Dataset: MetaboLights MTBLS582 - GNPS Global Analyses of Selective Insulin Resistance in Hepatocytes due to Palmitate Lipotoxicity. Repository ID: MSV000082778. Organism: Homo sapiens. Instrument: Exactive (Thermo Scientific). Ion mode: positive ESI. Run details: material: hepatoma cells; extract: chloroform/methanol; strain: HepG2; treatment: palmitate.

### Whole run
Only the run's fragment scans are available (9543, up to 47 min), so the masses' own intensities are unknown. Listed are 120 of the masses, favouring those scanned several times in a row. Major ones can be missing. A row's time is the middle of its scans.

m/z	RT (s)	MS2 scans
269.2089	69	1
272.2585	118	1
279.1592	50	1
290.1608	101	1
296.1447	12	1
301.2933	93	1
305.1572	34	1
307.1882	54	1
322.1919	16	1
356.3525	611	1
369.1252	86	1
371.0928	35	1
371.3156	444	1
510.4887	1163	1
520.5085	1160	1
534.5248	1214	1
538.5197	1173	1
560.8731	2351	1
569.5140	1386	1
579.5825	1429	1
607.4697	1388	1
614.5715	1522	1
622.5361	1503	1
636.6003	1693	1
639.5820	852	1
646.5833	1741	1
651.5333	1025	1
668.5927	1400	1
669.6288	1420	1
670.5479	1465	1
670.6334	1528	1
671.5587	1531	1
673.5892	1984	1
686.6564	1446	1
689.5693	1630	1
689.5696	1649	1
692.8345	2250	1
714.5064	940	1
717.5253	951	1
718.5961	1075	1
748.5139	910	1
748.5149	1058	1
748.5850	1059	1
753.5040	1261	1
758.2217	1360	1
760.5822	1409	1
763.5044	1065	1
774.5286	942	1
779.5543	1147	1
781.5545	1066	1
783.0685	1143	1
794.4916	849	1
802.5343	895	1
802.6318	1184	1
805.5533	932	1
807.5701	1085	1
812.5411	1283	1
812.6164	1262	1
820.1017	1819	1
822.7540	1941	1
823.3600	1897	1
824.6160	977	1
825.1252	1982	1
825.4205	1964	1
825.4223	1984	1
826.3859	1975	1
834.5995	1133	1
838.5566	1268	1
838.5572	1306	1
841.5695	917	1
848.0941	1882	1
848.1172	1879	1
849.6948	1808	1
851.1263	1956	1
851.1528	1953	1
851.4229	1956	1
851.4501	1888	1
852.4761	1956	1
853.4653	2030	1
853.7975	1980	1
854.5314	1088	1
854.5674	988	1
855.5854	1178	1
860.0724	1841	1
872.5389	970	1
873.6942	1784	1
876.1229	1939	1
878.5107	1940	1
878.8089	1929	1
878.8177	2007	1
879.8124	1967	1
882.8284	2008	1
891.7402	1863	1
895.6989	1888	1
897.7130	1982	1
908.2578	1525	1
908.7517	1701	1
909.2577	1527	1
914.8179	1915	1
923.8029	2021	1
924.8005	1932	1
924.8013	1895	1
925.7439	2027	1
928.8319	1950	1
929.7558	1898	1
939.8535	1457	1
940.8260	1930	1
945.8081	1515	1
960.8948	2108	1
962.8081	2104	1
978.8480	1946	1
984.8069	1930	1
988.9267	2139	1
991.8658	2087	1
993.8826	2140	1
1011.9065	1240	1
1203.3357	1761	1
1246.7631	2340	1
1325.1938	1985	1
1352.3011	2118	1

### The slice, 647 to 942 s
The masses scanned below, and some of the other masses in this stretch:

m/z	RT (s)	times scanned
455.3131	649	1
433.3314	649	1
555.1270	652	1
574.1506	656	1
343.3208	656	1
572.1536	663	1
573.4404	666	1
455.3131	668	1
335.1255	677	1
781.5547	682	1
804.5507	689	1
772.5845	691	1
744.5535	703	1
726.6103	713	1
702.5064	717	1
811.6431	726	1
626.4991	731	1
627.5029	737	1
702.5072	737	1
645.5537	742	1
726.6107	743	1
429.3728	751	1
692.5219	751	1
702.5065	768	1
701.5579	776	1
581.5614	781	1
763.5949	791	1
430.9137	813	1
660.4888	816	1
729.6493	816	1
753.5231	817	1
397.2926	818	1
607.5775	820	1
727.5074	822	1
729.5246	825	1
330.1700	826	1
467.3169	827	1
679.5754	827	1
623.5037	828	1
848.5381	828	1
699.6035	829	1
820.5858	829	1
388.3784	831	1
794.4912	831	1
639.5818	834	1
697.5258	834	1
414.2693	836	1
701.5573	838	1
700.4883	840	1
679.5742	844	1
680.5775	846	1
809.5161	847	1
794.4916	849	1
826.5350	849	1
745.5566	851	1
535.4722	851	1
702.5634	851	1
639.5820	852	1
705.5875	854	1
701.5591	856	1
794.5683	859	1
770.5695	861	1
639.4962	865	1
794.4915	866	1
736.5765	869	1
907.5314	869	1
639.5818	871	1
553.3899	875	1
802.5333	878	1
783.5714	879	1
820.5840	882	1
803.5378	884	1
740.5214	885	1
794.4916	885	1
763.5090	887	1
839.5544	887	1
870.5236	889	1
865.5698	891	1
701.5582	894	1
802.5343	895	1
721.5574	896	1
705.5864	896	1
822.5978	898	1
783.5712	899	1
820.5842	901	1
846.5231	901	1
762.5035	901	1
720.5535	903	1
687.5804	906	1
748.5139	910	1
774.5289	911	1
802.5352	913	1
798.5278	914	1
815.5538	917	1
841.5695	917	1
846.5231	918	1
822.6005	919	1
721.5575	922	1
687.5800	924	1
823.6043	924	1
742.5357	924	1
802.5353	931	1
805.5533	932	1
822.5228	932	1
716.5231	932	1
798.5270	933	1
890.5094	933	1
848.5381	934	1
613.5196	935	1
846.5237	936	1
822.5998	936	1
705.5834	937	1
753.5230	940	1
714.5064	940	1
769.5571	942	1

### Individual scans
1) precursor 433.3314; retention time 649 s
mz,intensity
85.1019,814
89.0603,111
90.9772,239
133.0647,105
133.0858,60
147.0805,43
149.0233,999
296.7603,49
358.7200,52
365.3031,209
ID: Ion C27H45O4+, likely [M+H]+ of C27H44O4; structure open.
Peak formulas, by exact mass:
- 85.1019 C6H13+
- 133.0647 C9H9O+
- 147.0805 C10H11O+
- 149.0233 C8H5O3+

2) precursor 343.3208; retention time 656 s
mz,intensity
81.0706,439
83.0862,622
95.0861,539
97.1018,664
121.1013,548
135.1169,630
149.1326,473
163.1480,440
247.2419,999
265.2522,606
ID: Ion C21H43O3+, likely [M+H]+ of C21H42O3; structure open.
Peak formulas, by exact mass:
- 81.0706 C6H9+
- 83.0862 C6H11+
- 95.0861 C7H11+
- 97.1018 C7H13+
- 121.1013 C9H13+
- 135.1169 C10H15+
- 149.1326 C11H17+
- 163.1480 C12H19+

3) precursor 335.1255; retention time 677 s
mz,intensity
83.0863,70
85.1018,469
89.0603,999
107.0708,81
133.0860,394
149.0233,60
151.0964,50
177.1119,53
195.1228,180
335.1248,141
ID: [M+Na]+ of C19H20O4; a weak lead is c1cc(OCC2CO2)ccc1Cc1ccc(OCC2CO2)cc1 or something close to it. This ion alone may not settle the call.
Peak formulas, by exact mass:
- 83.0863 C6H11+
- 85.1018 C6H13+
- 107.0708 C4H11O3+
- 149.0233 C8H5O3+ (loss of C11H15NaO)
- 335.1248 precursor

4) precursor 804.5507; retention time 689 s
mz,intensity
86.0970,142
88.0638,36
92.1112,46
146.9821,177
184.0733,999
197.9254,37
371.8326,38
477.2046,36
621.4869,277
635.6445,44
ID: Ion formula probably C44H80NNaO8P+. Likely class: Glycerophospholipids.
Peak formulas, by exact mass:
- 86.0970 C5H12N+
- 146.9821 C2H5NaO4P+

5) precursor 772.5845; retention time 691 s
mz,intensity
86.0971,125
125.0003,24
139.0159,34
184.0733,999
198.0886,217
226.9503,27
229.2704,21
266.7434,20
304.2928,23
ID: Ion formula C43H83NO8P+; adduct and structure open. Likely class: Glycerophospholipids.
Peak formulas, by exact mass:
- 86.0971 C5H12N+
- 184.0733 C5H15NO4P+
- 198.0886 C10H14O4+•

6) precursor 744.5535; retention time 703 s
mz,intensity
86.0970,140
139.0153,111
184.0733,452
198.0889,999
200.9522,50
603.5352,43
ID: Ion C41H79NO8P+, likely [M+H]+ of C41H78NO8P; structure open.
Peak formulas, by exact mass:
- 86.0970 C5H12N+
- 139.0153 C3H8O4P+
- 184.0733 C5H15NO4P+
- 198.0889 C6H17NO4P+
- 603.5352 C39H71O4+ (loss of C2H8NO4P)

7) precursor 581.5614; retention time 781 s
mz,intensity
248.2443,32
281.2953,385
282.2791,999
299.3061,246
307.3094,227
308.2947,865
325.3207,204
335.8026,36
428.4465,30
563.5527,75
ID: Ion C36H73N2O3+, likely [M+H]+ of C36H72N2O3; structure open.

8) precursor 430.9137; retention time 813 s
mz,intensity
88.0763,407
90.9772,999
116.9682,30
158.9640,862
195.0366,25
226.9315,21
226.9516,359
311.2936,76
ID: Likely salt cluster ion.

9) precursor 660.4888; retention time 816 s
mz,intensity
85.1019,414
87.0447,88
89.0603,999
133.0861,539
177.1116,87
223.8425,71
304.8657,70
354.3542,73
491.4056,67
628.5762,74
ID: [M+NH4]+ of C32H66O12; a weak lead is CCCCCCCCCCOCCOCCOCCOCCOCCOCCOCCOCCOCCOCCOCCO or something close to it. Likely class: Organooxygen compounds.
Ranked candidates for C32H66O12 [M+NH4]+:
- CCCCCCCCCCOCCOCCOCCOCCOCCOCCOCCOCCOCCOCCOCCO (35%)
- not listed (65%)
Peak formulas, by exact mass:
- 85.1019 C6H13+
- 87.0447 C4H7O2+
- 89.0603 C4H9O2+
- 133.0861 C6H13O3+

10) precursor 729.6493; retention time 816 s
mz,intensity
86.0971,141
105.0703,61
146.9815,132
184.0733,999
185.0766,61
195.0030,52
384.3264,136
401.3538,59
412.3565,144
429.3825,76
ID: Fragments with one fitting formula: 105.0703 C8H9+, 86.0971 C5H12N+. No formula scored well. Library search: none.

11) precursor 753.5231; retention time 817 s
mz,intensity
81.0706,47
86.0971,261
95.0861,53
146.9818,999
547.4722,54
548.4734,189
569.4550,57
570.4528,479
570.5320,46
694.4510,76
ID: Probably PC 32:2, C40H76NO8P, as [M+Na]+. What was isolated is the M+1 isotope of that ion.

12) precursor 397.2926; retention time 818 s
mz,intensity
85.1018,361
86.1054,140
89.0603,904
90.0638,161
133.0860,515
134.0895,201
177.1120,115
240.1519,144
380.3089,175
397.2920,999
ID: Fragments with one fitting formula: 89.0603 C4H9O2+, 85.1018 C6H13+. No formula scored well. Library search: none.

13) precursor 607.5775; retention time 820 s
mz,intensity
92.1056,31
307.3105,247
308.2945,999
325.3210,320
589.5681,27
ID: Ion formula probably C38H75N2O3+. This ion alone may not settle the call.

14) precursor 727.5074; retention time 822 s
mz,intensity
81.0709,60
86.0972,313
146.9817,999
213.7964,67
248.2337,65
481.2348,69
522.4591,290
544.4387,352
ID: Probably PC 30:1, C38H74NO8P, as [M+Na]+. What was isolated is the M+1 isotope of that ion.

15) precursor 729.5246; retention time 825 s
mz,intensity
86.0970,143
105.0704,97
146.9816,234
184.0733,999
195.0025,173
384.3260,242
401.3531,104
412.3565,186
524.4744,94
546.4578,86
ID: Ion formula probably C38H76NNaO8P+. What was isolated is the M+1 isotope of that ion.

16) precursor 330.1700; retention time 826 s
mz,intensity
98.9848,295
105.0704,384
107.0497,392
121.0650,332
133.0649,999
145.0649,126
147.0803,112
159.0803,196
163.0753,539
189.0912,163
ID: [M+NH4]+ of C19H20O4; a weak lead is c1cc(OCC2CO2)ccc1Cc1ccc(OCC2CO2)cc1 or something close to it. Likely class: Benzene and substituted derivatives.
Ranked candidates for C19H20O4 [M+NH4]+:
- c1cc(OCC2CO2)ccc1Cc1ccc(OCC2CO2)cc1 (15%)
- c1ccc(OCC2CO2)c(Cc2ccccc2OCC2CO2)c1 (12%)
- c1ccc(OCC2CO2)c(Cc2ccc(OCC3CO3)cc2)c1 (7%)
- not listed (66%)
Peak formulas, by exact mass:
- 105.0704 C8H9+
- 107.0497 C7H7O+
- 121.0650 C8H9O+
- 133.0649 C9H9O+ (loss of C10H15NO3)
- 145.0649 C10H9O+ (loss of C9H15NO3)
- 147.0803 C10H11O+ (loss of C9H13NO3)
- 159.0803 C11H11O+ (loss of C8H13NO3)
- 163.0753 C10H11O2+ (loss of C9H13NO2)
- 189.0912 C12H13O2+ (loss of C7H11NO2)

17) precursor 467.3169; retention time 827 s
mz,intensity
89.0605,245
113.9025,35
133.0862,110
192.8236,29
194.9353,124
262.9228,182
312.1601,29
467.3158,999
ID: Fragments with one fitting formula: 133.0862 C6H13O3+, 89.0605 C4H9O2+. No formula scored well. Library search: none.

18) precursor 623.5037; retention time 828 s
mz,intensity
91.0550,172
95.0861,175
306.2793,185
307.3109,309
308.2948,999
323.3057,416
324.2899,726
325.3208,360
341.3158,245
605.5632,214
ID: Fragments with one fitting formula: 95.0861 C7H11+, 91.0550 C7H7+. No formula scored well. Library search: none.

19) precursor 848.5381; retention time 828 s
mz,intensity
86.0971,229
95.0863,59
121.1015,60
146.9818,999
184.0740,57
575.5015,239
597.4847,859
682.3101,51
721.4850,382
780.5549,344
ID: Fragments with one fitting formula: 121.1015 C9H13+, 95.0863 C7H11+, 86.0971 C5H12N+. No formula scored well. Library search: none.

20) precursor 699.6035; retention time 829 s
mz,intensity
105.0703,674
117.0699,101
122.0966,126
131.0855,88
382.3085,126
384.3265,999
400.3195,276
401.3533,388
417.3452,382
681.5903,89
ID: Ion formula probably C44H79N2O4+.
Ranked candidates for C44H78N2O4 [M+H]+:
- CCCCCCC(O)CC=CCCCCCCCC(=O)NCc1cccc(CNC(=O)CCCCCCCCCCC(O)CCCCCC)c1 (in silico) (15%)
- not listed (85%)
Peak formulas, by exact mass:
- 105.0703 C8H9+
- 117.0699 C9H9+
- 122.0966 C8H12N+
- 131.0855 C10H11+
- 384.3265 C26H42NO+
- 401.3533 C26H45N2O+

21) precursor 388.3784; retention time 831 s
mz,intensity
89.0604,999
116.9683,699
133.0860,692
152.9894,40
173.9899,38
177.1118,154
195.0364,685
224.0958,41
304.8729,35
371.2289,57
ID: Fragments with one fitting formula: 133.0860 C6H13O3+, 89.0604 C4H9O2+. No formula scored well. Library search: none.

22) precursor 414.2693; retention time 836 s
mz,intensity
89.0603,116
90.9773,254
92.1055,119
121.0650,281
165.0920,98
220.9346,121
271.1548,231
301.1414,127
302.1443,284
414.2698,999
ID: Ion formula probably C18H40NO9+. The call may need more than this one scan.

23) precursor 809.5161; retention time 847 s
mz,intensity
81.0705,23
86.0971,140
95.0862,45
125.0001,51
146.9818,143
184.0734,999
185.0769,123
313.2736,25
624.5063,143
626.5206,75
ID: Probably PS 38:6, C44H74NO10P, as [M+H]+. What was isolated is the M+1 isotope of that ion.

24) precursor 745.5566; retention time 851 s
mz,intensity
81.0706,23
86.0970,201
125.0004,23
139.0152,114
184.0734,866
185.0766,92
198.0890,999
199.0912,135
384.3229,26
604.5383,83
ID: Ion formula C41H79NO8P+; adduct and structure open. What was isolated is the M+1 isotope of that ion.

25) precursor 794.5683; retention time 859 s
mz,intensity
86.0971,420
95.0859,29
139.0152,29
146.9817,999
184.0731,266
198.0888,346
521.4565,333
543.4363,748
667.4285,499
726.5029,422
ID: Ion formula C45H81NO8P+; adduct and structure open. Likely class: Glycerophospholipids.
Peak formulas, by exact mass:
- 86.0971 C5H12N+
- 198.0888 C10H14O4+•
- 726.5029 C44H71O6P+•

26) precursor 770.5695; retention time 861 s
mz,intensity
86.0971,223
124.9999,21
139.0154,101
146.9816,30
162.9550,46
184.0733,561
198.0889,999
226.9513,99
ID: Ion formula probably C43H81NO8P+.
Peak formulas, by exact mass:
- 86.0971 C5H12N+
- 139.0154 C3H8O4P+
- 184.0733 C5H15NO4P+
- 198.0889 C6H17NO4P+

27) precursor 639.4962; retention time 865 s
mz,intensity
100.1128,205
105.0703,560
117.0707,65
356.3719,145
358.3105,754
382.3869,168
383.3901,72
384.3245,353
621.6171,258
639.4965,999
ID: Fragments with one fitting formula: 117.0707 C9H9+, 105.0703 C8H9+, 100.1128 C6H14N+. No formula scored well. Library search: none.

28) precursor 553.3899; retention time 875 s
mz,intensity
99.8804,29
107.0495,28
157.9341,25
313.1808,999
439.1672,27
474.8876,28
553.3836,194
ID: Tentative formulas, best first: C35H53O5+ 0.17. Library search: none.

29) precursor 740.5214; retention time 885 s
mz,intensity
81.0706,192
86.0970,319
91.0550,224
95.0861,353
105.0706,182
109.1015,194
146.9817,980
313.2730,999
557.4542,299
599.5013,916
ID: Ion formula probably C41H75NO8P+.

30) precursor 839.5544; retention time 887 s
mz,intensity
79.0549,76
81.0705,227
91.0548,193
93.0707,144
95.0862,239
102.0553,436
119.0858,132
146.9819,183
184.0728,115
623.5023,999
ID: Ion formula probably C45H80N2O10P+.
Ranked candidates for C45H76NO10P [M+NH4]+:
- CCC=CCC=CCC=CCC=CCC=CCC=CCCC(=O)OC(COC(=O)CCCCCCCCCCCCCCC)COP(=O)(O)OCCNCC(=O)O (in silico) (16%)
- not listed (84%)
Peak formulas, by exact mass:
- 79.0549 C6H7+
- 81.0705 C6H9+
- 91.0548 C7H7+
- 93.0707 C7H9+
- 95.0862 C7H11+
- 102.0553 C4H8NO2+
- 119.0858 C9H11+

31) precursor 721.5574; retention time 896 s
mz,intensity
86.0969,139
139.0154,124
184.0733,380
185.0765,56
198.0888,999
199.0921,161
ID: A weak lead: PC 31:0, C39H78NO8P, [M+H]+. What was isolated is the M+1 isotope of that ion.

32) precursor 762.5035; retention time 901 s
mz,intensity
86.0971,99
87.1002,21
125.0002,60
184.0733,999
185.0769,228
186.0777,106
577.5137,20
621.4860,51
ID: Ion formula probably C41H74NNaO8P+. Likely class: Glycerophospholipids.
Peak formulas, by exact mass:
- 86.0971 C5H12N+
- 621.4860 C39H66NaO4+ (loss of C2H8NO4P)

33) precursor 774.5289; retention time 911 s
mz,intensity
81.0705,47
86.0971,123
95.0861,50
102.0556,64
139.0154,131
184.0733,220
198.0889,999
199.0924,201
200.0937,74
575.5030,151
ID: Fragments with one fitting formula: 102.0556 C4H8NO2+, 86.0971 C5H12N+. No formula scored well. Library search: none.

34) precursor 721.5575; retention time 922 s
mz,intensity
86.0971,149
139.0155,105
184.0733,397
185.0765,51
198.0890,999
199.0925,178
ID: A weak lead: PC 31:0, C39H78NO8P, [M+H]+. What was isolated is the M+1 isotope of that ion.

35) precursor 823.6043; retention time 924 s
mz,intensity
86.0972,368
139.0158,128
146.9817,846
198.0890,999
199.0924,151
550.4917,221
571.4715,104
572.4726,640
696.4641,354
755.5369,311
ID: Ion formula probably C47H85NO8P+.

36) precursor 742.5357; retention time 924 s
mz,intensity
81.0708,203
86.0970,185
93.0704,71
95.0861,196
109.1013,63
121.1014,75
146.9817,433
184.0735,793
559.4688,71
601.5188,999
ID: Ion formula probably C41H77NO8P+.

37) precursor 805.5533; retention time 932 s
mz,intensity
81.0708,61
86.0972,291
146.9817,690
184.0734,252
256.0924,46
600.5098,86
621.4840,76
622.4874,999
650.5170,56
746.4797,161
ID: Fragments with one fitting formula: 86.0972 C5H12N+, 81.0708 C6H9+. No formula scored well. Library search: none.

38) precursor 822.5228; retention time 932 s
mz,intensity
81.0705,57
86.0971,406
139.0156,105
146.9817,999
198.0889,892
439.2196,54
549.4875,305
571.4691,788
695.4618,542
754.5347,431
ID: Fragments with one fitting formula: 86.0971 C5H12N+, 81.0705 C6H9+. No formula scored well. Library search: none.

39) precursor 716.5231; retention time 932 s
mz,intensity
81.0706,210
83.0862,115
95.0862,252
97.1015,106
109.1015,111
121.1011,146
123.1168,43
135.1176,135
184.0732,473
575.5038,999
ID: Ion formula C39H75NO8P+; adduct and structure open. Likely class: Glycerophospholipids.
Peak formulas, by exact mass:
- 81.0706 C6H9+
- 83.0862 C6H11+
- 95.0862 C7H11+
- 97.1015 C7H13+
- 109.1015 C8H13+
- 121.1011 C9H13+
- 123.1168 C9H15+
- 135.1176 C10H15+
- 184.0732 C5H15NO4P+

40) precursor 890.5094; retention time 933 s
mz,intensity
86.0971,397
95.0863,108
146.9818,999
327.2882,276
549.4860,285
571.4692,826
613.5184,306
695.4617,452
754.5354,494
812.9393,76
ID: Fragments with one fitting formula: 95.0863 C7H11+, 86.0971 C5H12N+. No formula scored well. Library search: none.

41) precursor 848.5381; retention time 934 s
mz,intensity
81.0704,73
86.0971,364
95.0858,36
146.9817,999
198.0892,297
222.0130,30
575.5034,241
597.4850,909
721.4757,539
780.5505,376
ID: Fragments with one fitting formula: 86.0971 C5H12N+, 81.0704 C6H9+. No formula scored well. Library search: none.

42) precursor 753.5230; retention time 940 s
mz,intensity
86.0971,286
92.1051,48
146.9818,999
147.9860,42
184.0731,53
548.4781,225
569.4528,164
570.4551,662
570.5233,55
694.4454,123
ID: A weak lead: PC 32:2, C40H76NO8P, [M+Na]+. What was isolated is the M+1 isotope of that ion.

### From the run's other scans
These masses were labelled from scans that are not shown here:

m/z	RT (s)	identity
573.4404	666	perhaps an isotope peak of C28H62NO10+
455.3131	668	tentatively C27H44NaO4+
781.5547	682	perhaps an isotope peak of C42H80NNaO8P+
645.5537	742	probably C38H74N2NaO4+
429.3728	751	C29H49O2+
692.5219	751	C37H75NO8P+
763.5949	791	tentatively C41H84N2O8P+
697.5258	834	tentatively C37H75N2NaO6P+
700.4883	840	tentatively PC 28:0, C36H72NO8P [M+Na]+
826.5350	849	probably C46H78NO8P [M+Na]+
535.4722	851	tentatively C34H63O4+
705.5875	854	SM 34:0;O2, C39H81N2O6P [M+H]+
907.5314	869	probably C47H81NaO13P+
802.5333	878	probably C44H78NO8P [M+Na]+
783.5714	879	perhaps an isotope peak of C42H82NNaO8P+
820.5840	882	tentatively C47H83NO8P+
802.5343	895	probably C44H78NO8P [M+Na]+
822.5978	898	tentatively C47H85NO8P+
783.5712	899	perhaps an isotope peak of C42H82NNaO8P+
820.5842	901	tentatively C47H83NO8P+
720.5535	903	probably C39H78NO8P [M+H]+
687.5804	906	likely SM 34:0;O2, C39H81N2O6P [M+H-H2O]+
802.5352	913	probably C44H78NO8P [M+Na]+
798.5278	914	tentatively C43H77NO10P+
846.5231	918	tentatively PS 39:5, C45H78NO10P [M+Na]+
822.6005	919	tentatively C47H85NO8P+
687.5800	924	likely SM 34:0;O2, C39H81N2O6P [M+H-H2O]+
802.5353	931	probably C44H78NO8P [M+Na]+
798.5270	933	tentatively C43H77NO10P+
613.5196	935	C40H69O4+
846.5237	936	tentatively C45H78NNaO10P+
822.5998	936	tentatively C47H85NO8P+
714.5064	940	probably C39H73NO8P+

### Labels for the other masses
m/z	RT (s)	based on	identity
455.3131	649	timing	probably [M+Na]+ of the molecule that gives 433.3314 (C27H44O4)
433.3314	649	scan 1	probably C27H44O4 [M+H]+
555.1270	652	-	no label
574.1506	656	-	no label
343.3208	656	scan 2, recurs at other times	probably C21H42O3 [M+H]+ (perhaps background, or a peak's tail)
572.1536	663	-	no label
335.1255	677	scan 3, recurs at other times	tentatively c1cc(OCC2CO2)ccc1Cc1ccc(OCC2CO2)cc1 or an isomer, C19H20O4 [M+Na]+, usually a lab contaminant (perhaps background, or a peak's tail)
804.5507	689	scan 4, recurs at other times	tentatively C44H80NNaO8P+ (perhaps background, or a peak's tail)
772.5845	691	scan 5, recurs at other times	C43H83NO8P+ (perhaps background, or a peak's tail)
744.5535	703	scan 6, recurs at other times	probably C41H78NO8P [M+H]+ (perhaps background, or a peak's tail)
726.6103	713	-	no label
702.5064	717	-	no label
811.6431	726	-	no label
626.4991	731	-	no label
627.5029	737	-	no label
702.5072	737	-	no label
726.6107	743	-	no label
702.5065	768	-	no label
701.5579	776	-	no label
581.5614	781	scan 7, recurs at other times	probably C36H72N2O3 [M+H]+ (perhaps background, or a peak's tail)
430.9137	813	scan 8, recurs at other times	probably a salt cluster ion (perhaps background, or a peak's tail)
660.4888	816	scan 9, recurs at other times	tentatively CCCCCCCCCCOCCOCCOCCOCCOCCOCCOCCOCCOCCOCCOCCO or an isomer, C32H66O12 [M+NH4]+, usually a lab contaminant (perhaps background, or a peak's tail)
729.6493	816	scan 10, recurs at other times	no label (perhaps background, or a peak's tail)
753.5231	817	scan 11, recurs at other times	perhaps an isotope peak of C40H76NNaO8P+ (perhaps background, or a peak's tail)
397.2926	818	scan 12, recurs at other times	no label (perhaps background, or a peak's tail)
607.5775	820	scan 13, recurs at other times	tentatively C38H75N2O3+ (perhaps background, or a peak's tail)
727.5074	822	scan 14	perhaps an isotope peak of C38H74NNaO8P+
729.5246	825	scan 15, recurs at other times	perhaps an isotope peak of C38H76NNaO8P+ (perhaps background, or a peak's tail)
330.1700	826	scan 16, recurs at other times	tentatively c1cc(OCC2CO2)ccc1Cc1ccc(OCC2CO2)cc1 or an isomer, C19H20O4 [M+NH4]+, usually a lab contaminant (perhaps background, or a peak's tail)
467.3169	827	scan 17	no label
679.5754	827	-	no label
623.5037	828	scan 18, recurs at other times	no label (perhaps background, or a peak's tail)
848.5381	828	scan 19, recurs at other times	no label (perhaps background, or a peak's tail)
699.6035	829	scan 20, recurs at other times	tentatively C44H79N2O4+ (perhaps background, or a peak's tail)
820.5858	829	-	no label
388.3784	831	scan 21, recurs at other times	no label (perhaps background, or a peak's tail)
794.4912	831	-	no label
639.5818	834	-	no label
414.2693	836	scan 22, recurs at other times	tentatively C18H40NO9+ (perhaps background, or a peak's tail)
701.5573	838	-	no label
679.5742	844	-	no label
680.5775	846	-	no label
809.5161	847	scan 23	perhaps an isotope peak of C44H75NO10P+
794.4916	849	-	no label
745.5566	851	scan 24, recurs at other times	perhaps an isotope peak of C41H79NO8P+ (perhaps background, or a peak's tail)
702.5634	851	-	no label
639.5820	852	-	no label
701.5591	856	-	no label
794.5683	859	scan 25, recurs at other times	C45H81NO8P+ (perhaps background, or a peak's tail)
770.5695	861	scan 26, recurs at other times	tentatively C43H81NO8P+ (perhaps background, or a peak's tail)
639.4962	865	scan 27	no label
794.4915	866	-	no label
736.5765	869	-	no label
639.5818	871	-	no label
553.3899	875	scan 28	no label
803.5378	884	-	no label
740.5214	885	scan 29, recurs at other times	tentatively C41H75NO8P+ (perhaps background, or a peak's tail)
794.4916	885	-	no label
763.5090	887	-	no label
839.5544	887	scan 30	tentatively C45H80N2O10P+
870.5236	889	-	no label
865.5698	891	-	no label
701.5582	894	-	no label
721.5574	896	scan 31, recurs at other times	perhaps an isotope peak of C39H79NO8P+ (perhaps background, or a peak's tail)
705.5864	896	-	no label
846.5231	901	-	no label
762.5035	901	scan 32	tentatively C41H74NNaO8P+
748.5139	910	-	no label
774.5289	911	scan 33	no label
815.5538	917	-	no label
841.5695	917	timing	probably [M+NH4]+ of the molecule that gives 846.5231 (tentatively PS 39:5)
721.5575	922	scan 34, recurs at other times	perhaps an isotope peak of C39H79NO8P+ (perhaps background, or a peak's tail)
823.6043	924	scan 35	perhaps an isotope peak of C47H85NO8P+
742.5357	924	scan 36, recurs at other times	tentatively C41H77NO8P+ (perhaps background, or a peak's tail)
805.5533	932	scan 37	no label
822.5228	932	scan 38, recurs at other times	no label (perhaps background, or a peak's tail)
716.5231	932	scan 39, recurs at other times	C39H75NO8P+ (perhaps background, or a peak's tail)
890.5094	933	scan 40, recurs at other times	no label (perhaps background, or a peak's tail)
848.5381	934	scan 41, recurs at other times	no label (perhaps background, or a peak's tail)
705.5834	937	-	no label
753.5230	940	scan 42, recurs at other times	perhaps an isotope peak of C40H76NNaO8P+ (perhaps background, or a peak's tail)
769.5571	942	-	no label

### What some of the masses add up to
- At 649 s, 2 masses probably come from one molecule, C27H44O4: 433.3314 [M+H]+ and 455.3131 [M+Na]+.
- At 918 s, 2 masses probably come from one molecule, tentatively PS 39:5 (C45H78NO10P): 846.5231 [M+Na]+ and 841.5695 [M+NH4]+.